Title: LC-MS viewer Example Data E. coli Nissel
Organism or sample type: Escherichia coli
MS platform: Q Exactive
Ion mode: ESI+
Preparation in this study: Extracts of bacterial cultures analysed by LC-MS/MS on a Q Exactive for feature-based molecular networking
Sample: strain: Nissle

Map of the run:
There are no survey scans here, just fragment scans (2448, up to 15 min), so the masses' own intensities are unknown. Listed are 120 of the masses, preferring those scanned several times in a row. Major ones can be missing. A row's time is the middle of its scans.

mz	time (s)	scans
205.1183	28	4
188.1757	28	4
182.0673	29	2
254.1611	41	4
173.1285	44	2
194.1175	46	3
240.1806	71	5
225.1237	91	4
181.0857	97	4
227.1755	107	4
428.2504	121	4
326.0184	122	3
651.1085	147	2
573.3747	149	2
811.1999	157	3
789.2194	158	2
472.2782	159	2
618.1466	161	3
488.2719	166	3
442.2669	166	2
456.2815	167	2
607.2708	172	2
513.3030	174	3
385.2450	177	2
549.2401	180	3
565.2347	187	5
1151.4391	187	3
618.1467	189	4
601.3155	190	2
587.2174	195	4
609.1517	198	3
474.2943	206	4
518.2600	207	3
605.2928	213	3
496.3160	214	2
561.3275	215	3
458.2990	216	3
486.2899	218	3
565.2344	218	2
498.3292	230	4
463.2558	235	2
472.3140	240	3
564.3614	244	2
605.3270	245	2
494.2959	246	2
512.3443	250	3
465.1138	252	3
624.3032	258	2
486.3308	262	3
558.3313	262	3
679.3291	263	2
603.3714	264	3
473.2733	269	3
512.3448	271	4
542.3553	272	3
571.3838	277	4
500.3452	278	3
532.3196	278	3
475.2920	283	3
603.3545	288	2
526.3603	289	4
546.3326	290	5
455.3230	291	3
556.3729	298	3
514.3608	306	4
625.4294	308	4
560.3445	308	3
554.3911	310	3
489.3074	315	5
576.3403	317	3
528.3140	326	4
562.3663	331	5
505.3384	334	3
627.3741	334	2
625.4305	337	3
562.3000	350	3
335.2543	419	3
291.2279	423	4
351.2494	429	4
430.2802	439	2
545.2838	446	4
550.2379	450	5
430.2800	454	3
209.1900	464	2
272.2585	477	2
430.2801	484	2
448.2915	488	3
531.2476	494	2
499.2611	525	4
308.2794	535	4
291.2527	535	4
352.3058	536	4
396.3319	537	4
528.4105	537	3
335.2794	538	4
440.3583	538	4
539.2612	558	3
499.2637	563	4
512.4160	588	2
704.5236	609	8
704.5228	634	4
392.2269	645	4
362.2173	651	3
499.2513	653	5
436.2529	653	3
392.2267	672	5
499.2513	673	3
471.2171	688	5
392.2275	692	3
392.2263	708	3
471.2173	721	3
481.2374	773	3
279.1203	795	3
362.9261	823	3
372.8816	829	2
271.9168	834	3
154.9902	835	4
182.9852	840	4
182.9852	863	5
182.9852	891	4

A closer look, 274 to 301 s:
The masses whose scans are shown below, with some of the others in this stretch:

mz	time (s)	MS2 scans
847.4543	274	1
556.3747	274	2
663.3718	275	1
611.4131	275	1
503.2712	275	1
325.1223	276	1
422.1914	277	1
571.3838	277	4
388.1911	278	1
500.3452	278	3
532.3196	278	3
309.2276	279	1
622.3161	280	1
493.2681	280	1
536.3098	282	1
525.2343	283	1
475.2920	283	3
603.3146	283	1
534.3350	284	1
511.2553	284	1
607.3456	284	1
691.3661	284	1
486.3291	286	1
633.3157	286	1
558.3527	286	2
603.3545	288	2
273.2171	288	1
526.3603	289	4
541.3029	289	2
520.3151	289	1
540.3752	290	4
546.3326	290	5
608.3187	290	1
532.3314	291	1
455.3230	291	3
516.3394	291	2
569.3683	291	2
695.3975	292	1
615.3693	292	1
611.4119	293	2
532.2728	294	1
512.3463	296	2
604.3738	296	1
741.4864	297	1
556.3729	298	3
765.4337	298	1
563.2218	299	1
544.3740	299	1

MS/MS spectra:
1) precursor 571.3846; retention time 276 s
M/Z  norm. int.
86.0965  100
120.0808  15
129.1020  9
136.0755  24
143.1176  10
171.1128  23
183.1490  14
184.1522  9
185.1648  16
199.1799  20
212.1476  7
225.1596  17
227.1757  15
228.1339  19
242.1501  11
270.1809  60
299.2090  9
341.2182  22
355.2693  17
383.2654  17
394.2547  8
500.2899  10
C27H51N6O7+; most likely C27H50N6O7 as [M+H]+. No structure assigned. A better scan would help confirm this.
Assigned peaks: 394.2547 = C17H36N3O7+; 383.2654 = C19H35N4O4+; 355.2693 = C18H35N4O3+; 341.2182 = C16H29N4O4+; 270.1809 = C13H24N3O3+; 242.1501 = C11H20N3O3+; 228.1339 = C10H18N3O3+; 227.1757 = C12H23N2O2+; 225.1596 = C12H21N2O2+; 199.1799 = C11H23N2O+; 185.1648 = C10H21N2O+; 183.1490 = C10H19N2O+; 171.1128 = C8H15N2O2+; 143.1176 = C7H15N2O+; 136.0755 = C8H10NO+; 129.1020 = C6H13N2O+; 120.0808 = C8H10N+; 86.0965 = C5H12N+

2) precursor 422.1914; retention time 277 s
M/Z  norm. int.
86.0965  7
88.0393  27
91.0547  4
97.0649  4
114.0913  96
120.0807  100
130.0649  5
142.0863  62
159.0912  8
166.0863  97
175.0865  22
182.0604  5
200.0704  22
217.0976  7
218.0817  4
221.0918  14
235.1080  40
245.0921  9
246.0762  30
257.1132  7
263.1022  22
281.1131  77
C20H28N3O7+; most likely C20H27N3O7 as [M+H]+. No structure assigned.
Assigned peaks: 281.1131 = C13H17N2O5+; 263.1022 = C13H15N2O4+; 257.1132 = C11H17N2O5+; 246.0762 = C13H12NO4+; 245.0921 = C13H13N2O3+; 235.1080 = C12H15N2O3+; 221.0918 = C11H13N2O3+; 218.0817 = C12H12NO3+; 217.0976 = C12H13N2O2+; 200.0704 = C12H10NO2+; 182.0604 = C12H8NO+; 175.0865 = C10H11N2O+; 166.0863 = C9H12NO2+; 159.0912 = C10H11N2+; 142.0863 = C7H12NO2+; 130.0649 = C9H8N+; 120.0807 = C8H10N+; 114.0913 = C6H12NO+; 91.0547 = C7H7+; 88.0393 = C3H6NO2+; 86.0965 = C5H12N+

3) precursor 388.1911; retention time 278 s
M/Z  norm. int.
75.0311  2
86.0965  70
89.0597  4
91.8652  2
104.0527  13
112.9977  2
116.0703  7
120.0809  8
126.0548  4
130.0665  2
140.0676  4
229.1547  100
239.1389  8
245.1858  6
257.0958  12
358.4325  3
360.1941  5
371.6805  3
C17H30N3O5S+; most likely C17H29N3O5S as [M+H]+. No structure assigned.
Assigned peaks: 360.1941 = C16H30N3O4S+ loss of CO; 257.0958 = C11H17N2O3S+; 245.1858 = C12H25N2O3+; 239.1389 = C12H19N2O3+; 229.1547 = C11H21N2O3+; 126.0548 = C6H8NO2+; 120.0809 = C8H10N+; 116.0703 = C5H10NO2+; 104.0527 = C4H10NS+; 86.0965 = C5H12N+

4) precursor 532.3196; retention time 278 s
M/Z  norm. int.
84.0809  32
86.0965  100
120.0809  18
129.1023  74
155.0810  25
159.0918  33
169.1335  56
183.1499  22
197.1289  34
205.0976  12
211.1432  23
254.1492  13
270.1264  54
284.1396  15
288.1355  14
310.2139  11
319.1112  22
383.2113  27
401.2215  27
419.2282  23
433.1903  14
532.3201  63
Ranked ion formulas (unconfirmed): C29H46N3O4S+, score 0.10. Small ions: 159.0918 C10H11N2+, 129.1023 C6H13N2O+, 120.0809 C8H10N+, 86.0965 C5H12N+, 84.0809 C5H10N+. Possible markers: 159.0918 (tryptophan immonium), 120.0809 (phenylalanine immonium), 86.0965 (leucine or isoleucine immonium).

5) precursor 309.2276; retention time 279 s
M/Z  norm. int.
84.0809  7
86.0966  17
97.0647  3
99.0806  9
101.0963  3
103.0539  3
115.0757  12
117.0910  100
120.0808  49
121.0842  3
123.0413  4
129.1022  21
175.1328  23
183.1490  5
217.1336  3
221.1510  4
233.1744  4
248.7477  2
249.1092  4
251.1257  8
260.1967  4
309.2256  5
Small ions: 120.0808 C8H10N+, 117.0910 C6H13O2+, 99.0806 C6H11O+, 86.0966 C5H12N+, 84.0809 C5H10N+. Possible markers: 120.0808 (phenylalanine immonium), 86.0966 (leucine or isoleucine immonium).

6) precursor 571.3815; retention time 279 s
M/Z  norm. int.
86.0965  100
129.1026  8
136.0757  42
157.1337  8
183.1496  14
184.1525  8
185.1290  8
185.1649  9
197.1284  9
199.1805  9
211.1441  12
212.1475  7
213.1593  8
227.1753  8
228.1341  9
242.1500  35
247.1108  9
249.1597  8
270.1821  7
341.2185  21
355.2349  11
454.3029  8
Ranked ion formulas (unconfirmed): C27H51N6O7+, score 0.28. Small ions: 157.1337 C8H17N2O+, 136.0757 C8H10NO+, 129.1026 C6H13N2O+, 86.0965 C5H12N+. Possible markers: 136.0757 (tyrosine immonium), 86.0965 (leucine or isoleucine immonium).

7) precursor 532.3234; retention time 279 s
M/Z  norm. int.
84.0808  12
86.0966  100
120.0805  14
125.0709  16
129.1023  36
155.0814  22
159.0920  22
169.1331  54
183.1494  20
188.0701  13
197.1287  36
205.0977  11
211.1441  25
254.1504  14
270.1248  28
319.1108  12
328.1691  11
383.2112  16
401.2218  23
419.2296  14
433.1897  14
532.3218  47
Small ions: 159.0920 C10H11N2+, 129.1023 C6H13N2O+, 120.0805 C8H10N+, 86.0966 C5H12N+, 84.0808 C5H10N+. Possible markers: 159.0920 (tryptophan immonium), 86.0966 (leucine or isoleucine immonium).

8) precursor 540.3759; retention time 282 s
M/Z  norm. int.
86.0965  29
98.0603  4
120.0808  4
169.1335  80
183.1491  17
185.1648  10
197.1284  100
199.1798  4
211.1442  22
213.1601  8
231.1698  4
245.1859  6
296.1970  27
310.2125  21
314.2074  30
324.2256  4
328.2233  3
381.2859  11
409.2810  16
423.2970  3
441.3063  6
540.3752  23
C27H50N5O6+; most likely C27H49N5O6 as [M+H]+. No structure assigned. Likely class: Polypeptides.
Assigned peaks: 540.3752 = C27H50N5O6+ (precursor); 441.3063 = C22H41N4O5+ loss of C5H9NO; 409.2810 = C21H37N4O4+; 381.2859 = C20H37N4O3+; 314.2074 = C15H28N3O4+; 310.2125 = C16H28N3O3+; 296.1970 = C15H26N3O3+; 245.1859 = C12H25N2O3+; 213.1601 = C11H21N2O2+; 211.1442 = C11H19N2O2+; 199.1798 = C11H23N2O+; 197.1284 = C10H17N2O2+; 185.1648 = C10H21N2O+; 183.1491 = C10H19N2O+; 169.1335 = C9H17N2O+; 120.0808 = C8H10N+; 86.0965 = C5H12N+

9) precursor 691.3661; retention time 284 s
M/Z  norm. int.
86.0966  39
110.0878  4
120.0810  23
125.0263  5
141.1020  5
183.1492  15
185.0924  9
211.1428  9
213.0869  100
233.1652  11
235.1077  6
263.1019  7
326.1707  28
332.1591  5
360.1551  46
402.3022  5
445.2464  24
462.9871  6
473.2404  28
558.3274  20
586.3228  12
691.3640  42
C33H51N6O10+; most likely C33H50N6O10 as [M+H]+. No structure assigned.
Assigned peaks: 691.3640 = C33H51N6O10+ (precursor); 586.3228 = C30H44N5O7+; 360.1551 = C18H22N3O5+; 326.1707 = C15H24N3O5+; 263.1019 = C13H15N2O4+; 235.1077 = C12H15N2O3+; 233.1652 = C14H21N2O+; 213.0869 = C9H13N2O4+; 185.0924 = C8H13N2O3+; 183.1492 = C10H19N2O+; 141.1020 = C7H13N2O+; 120.0810 = C8H10N+; 86.0966 = C5H12N+
Possible structures for C33H50N6O10 [M+H]+ (probability): CC(C)CC(N)C(=O)NC(CC(C)C)C(=O)N1CCCC1C(=O)NC(CC(=O)O)C(=O)NC(Cc1ccccc1)C(=O)NC(CO)C(=O)O (in silico): 10%; CCC(C)C(NC(=O)C(CC(=O)O)NC(=O)C1CCCN1)C(=O)NC(CC(C)C)C(=O)NC(CO)C(=O)NC(Cc1ccccc1)C(=O)O (in silico): 3%; other: 87%

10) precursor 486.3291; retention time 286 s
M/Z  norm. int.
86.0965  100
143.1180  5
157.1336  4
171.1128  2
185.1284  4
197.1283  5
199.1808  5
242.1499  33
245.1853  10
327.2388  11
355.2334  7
C23H44N5O6+; most likely C23H43N5O6 as [M+H]+. No structure assigned.
Assigned peaks: 355.2334 = C17H31N4O4+; 327.2388 = C16H31N4O3+; 245.1853 = C12H25N2O3+; 242.1499 = C11H20N3O3+; 199.1808 = C11H23N2O+; 197.1283 = C10H17N2O2+; 185.1284 = C9H17N2O2+; 157.1336 = C8H17N2O+; 143.1180 = C7H15N2O+; 86.0965 = C5H12N+

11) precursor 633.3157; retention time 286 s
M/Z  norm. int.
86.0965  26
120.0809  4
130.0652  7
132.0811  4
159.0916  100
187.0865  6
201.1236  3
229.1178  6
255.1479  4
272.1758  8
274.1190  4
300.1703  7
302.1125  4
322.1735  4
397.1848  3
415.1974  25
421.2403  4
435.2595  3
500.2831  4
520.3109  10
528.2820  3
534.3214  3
Ranked ion formulas (unconfirmed): C29H50N2O11P+, score 0.09. Small ions: 159.0916 C10H11N2+, 130.0652 C9H8N+, 86.0965 C5H12N+. Possible markers: 159.0916 (tryptophan immonium), 86.0965 (leucine or isoleucine immonium).

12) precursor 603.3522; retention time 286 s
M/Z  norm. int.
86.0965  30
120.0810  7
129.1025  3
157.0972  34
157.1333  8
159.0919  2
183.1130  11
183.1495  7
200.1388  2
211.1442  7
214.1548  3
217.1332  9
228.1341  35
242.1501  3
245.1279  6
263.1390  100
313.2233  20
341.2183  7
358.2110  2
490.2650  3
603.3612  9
Small ions: 157.0972 C7H13N2O2+, 120.0810 C8H10N+, 86.0965 C5H12N+. Possible markers: 86.0965 (leucine or isoleucine immonium).

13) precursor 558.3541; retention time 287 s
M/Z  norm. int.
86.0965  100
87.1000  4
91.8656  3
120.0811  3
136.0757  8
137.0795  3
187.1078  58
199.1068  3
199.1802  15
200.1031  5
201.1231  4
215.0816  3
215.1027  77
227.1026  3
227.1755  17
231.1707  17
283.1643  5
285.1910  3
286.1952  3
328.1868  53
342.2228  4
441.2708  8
Ranked ion formulas (unconfirmed): C31H48N3O6+, score 0.34. Small ions: 136.0757 C8H10NO+, 86.0965 C5H12N+. Possible markers: 86.0965 (leucine or isoleucine immonium).

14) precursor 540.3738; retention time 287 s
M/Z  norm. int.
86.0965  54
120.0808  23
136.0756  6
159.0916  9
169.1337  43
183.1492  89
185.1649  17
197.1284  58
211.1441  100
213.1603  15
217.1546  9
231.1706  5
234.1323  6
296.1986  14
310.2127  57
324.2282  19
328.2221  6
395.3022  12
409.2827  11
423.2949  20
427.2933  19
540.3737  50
C27H50N5O6+; most likely C27H49N5O6 as [M+H]+. No structure assigned. Likely class: Polypeptides.
Assigned peaks: 540.3737 = C27H50N5O6+ (precursor); 423.2949 = C22H39N4O4+; 395.3022 = C21H39N4O3+; 328.2221 = C16H30N3O4+; 324.2282 = C17H30N3O3+; 310.2127 = C16H28N3O3+; 231.1706 = C11H23N2O3+; 217.1546 = C10H21N2O3+; 213.1603 = C11H21N2O2+; 211.1441 = C11H19N2O2+; 197.1284 = C10H17N2O2+; 185.1649 = C10H21N2O+; 183.1492 = C10H19N2O+; 169.1337 = C9H17N2O+; 159.0916 = C10H11N2+; 136.0756 = C8H10NO+; 120.0808 = C8H10N+; 86.0965 = C5H12N+

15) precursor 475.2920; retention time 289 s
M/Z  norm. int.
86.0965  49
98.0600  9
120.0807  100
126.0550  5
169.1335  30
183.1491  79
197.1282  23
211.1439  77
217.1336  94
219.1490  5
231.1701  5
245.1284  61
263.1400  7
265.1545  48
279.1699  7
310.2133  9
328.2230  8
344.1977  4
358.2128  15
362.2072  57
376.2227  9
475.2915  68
C25H39N4O5+; most likely C25H38N4O5 as [M+H]+. No structure assigned. Likely class: Polypeptides.
Assigned peaks: 475.2915 = C25H39N4O5+ (precursor); 376.2227 = C20H30N3O4+ loss of C5H9NO; 362.2072 = C19H28N3O4+; 358.2128 = C20H28N3O3+; 344.1977 = C19H26N3O3+; 328.2230 = C16H30N3O4+; 310.2133 = C16H28N3O3+; 279.1699 = C15H23N2O3+; 265.1545 = C14H21N2O3+; 263.1400 = C14H19N2O3+; 245.1284 = C14H17N2O2+; 231.1701 = C11H23N2O3+; 219.1490 = C13H19N2O+; 217.1336 = C13H17N2O+; 211.1439 = C11H19N2O2+; 197.1282 = C10H17N2O2+; 183.1491 = C10H19N2O+; 169.1335 = C9H17N2O+; 126.0550 = C6H8NO2+; 120.0807 = C8H10N+; 98.0600 = C5H8NO+; 86.0965 = C5H12N+
Possible structures for C25H38N4O5 [M+H]+ (probability): CC(C)CC(N)C(=O)N1CCCC1C(=O)NC(Cc1ccccc1)C(=O)NC(C(=O)O)C(C)C (in silico): 9%; CCC(C)C(N)C(=O)N1CCCC1C(=O)NC(Cc1ccccc1)C(=O)NC(C(=O)O)C(C)C (in silico): 7%; other: 84%

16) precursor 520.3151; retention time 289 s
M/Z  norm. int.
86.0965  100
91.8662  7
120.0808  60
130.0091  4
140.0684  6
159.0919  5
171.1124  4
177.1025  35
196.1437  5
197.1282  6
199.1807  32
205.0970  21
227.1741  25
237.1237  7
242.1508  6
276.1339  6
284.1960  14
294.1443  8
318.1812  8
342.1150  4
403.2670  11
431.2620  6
Small ions: 120.0808 C8H10N+, 86.0965 C5H12N+. Possible markers: 120.0808 (phenylalanine immonium), 86.0965 (leucine or isoleucine immonium).

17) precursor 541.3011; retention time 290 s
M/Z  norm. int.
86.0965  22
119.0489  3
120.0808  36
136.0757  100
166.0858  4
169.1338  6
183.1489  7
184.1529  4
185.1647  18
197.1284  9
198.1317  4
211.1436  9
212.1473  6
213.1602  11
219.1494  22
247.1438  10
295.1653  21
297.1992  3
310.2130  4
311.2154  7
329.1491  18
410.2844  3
Small ions: 169.1338 C9H17N2O+, 136.0757 C8H10NO+, 120.0808 C8H10N+, 86.0965 C5H12N+. Possible markers: 136.0757 (tyrosine immonium), 120.0808 (phenylalanine immonium), 86.0965 (leucine or isoleucine immonium).

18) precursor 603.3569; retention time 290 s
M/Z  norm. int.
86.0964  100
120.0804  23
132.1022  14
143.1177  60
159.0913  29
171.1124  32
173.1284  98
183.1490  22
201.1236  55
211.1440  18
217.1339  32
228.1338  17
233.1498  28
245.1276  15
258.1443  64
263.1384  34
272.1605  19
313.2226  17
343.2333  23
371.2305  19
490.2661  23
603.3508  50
Small ions: 159.0913 C10H11N2+, 132.1022 C6H14NO2+, 120.0804 C8H10N+, 86.0964 C5H12N+. Possible markers: 159.0913 (tryptophan immonium), 120.0804 (phenylalanine immonium), 86.0964 (leucine or isoleucine immonium).

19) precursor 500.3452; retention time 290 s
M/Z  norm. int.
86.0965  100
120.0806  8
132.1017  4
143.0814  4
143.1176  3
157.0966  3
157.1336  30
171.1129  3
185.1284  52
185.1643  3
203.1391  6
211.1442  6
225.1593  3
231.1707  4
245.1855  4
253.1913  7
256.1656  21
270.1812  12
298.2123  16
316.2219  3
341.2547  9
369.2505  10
C24H46N5O6+; most likely C24H45N5O6 as [M+H]+. No structure assigned.
Assigned peaks: 369.2505 = C18H33N4O4+; 341.2547 = C17H33N4O3+; 298.2123 = C15H28N3O3+; 270.1812 = C13H24N3O3+; 256.1656 = C12H22N3O3+; 253.1913 = C14H25N2O2+; 245.1855 = C12H25N2O3+; 211.1442 = C11H19N2O2+; 203.1391 = C9H19N2O3+; 185.1284 = C9H17N2O2+; 157.1336 = C8H17N2O+; 132.1017 = C6H14NO2+; 120.0806 = C8H10N+; 86.0965 = C5H12N+

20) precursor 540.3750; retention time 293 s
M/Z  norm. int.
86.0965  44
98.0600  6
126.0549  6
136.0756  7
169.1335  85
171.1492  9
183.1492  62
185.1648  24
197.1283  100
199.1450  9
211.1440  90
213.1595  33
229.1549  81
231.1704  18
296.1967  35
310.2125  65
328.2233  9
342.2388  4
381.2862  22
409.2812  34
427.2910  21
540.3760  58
C27H50N5O6+; most likely C27H49N5O6 as [M+H]+. No structure assigned. Likely class: Polypeptides.
Assigned peaks: 540.3760 = C27H50N5O6+ (precursor); 427.2910 = C21H39N4O5+; 409.2812 = C21H37N4O4+; 381.2862 = C20H37N4O3+; 342.2388 = C17H32N3O4+; 328.2233 = C16H30N3O4+; 310.2125 = C16H28N3O3+; 296.1967 = C15H26N3O3+; 231.1704 = C11H23N2O3+; 229.1549 = C11H21N2O3+; 213.1595 = C11H21N2O2+; 211.1440 = C11H19N2O2+; 199.1450 = C10H19N2O2+; 197.1283 = C10H17N2O2+; 185.1648 = C10H21N2O+; 183.1492 = C10H19N2O+; 171.1492 = C9H19N2O+; 169.1335 = C9H17N2O+; 136.0756 = C8H10NO+; 126.0549 = C6H8NO2+; 98.0600 = C5H8NO+; 86.0965 = C5H12N+

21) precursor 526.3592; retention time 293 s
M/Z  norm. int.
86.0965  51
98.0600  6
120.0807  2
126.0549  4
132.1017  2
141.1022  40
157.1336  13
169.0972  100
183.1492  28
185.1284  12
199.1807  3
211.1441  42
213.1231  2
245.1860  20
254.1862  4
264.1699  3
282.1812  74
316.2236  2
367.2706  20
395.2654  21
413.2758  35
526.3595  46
C26H48N5O6+; most likely C26H47N5O6 as [M+H]+. No structure assigned. Likely class: Polypeptides.
Assigned peaks: 526.3595 = C26H48N5O6+ (precursor); 413.2758 = C20H37N4O5+; 395.2654 = C20H35N4O4+; 367.2706 = C19H35N4O3+; 282.1812 = C14H24N3O3+; 254.1862 = C13H24N3O2+; 245.1860 = C12H25N2O3+; 211.1441 = C11H19N2O2+; 185.1284 = C9H17N2O2+; 183.1492 = C10H19N2O+; 169.0972 = C8H13N2O2+; 157.1336 = C8H17N2O+; 141.1022 = C7H13N2O+; 98.0600 = C5H8NO+; 86.0965 = C5H12N+
Possible structures for C26H47N5O6 [M+H]+ (probability): CC(C)CC(N)C(=O)N1CCCC1C(=O)NC(C)C(=O)NC(CC(C)C)C(=O)NC(CC(C)C)C(=O)O: 13%; other: 87%

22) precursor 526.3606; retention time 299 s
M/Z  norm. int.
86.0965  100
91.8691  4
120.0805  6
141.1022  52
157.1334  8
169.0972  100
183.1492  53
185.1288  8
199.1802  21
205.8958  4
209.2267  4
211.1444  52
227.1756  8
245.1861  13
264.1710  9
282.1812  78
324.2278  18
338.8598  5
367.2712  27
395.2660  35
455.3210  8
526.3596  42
C26H48N5O6+; most likely C26H47N5O6 as [M+H]+. No structure assigned. Likely class: Polypeptides.
Assigned peaks: 526.3596 = C26H48N5O6+ (precursor); 455.3210 = C23H43N4O5+ loss of C3H5NO; 395.2660 = C20H35N4O4+; 367.2712 = C19H35N4O3+; 324.2278 = C17H30N3O3+; 282.1812 = C14H24N3O3+; 264.1710 = C14H22N3O2+; 245.1861 = C12H25N2O3+; 227.1756 = C12H23N2O2+; 211.1444 = C11H19N2O2+; 209.2267 = C15H29+; 199.1802 = C11H23N2O+; 185.1288 = C9H17N2O2+; 183.1492 = C10H19N2O+; 169.0972 = C8H13N2O2+; 157.1334 = C8H17N2O+; 141.1022 = C7H13N2O+; 120.0805 = C8H10N+; 86.0965 = C5H12N+
Possible structures for C26H47N5O6 [M+H]+ (probability): CC(C)CC(N)C(=O)N1CCCC1C(=O)NC(C)C(=O)NC(CC(C)C)C(=O)NC(CC(C)C)C(=O)O: 13%; other: 87%

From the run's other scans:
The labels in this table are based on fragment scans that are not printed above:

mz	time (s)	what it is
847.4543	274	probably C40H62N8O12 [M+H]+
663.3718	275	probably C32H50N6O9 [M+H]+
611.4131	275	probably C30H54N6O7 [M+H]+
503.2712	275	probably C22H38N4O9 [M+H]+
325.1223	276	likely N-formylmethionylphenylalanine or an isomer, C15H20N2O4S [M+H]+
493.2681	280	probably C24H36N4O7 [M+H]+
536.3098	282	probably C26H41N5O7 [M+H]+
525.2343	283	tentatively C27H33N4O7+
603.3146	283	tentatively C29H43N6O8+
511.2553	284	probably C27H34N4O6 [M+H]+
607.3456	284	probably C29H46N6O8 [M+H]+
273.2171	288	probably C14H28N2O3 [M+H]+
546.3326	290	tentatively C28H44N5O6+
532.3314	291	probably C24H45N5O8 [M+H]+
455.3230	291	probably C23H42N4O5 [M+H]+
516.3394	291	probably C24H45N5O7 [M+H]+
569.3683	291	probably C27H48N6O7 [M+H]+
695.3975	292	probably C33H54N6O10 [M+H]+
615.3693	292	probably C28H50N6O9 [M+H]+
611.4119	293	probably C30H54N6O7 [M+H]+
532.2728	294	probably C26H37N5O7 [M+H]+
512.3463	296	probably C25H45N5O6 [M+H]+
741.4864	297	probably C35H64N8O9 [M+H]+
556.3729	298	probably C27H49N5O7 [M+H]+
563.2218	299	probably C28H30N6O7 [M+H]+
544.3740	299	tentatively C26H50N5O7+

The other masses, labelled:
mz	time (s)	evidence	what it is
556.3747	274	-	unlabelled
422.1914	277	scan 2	probably C20H27N3O7 [M+H]+
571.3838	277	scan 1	probably C27H50N6O7 [M+H]+
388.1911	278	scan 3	probably C17H29N3O5S [M+H]+
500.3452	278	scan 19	probably C24H45N5O6 [M+H]+
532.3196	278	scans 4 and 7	unlabelled
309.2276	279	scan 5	unlabelled
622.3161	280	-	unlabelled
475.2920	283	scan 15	probably C25H38N4O5 [M+H]+
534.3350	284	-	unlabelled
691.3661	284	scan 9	probably C33H50N6O10 [M+H]+
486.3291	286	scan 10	probably C23H43N5O6 [M+H]+
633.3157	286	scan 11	unlabelled
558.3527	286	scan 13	unlabelled
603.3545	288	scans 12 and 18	unlabelled
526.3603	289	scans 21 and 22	probably C26H47N5O6 [M+H]+
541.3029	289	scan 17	unlabelled
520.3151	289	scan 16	unlabelled
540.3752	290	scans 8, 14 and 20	probably C27H49N5O6 [M+H]+
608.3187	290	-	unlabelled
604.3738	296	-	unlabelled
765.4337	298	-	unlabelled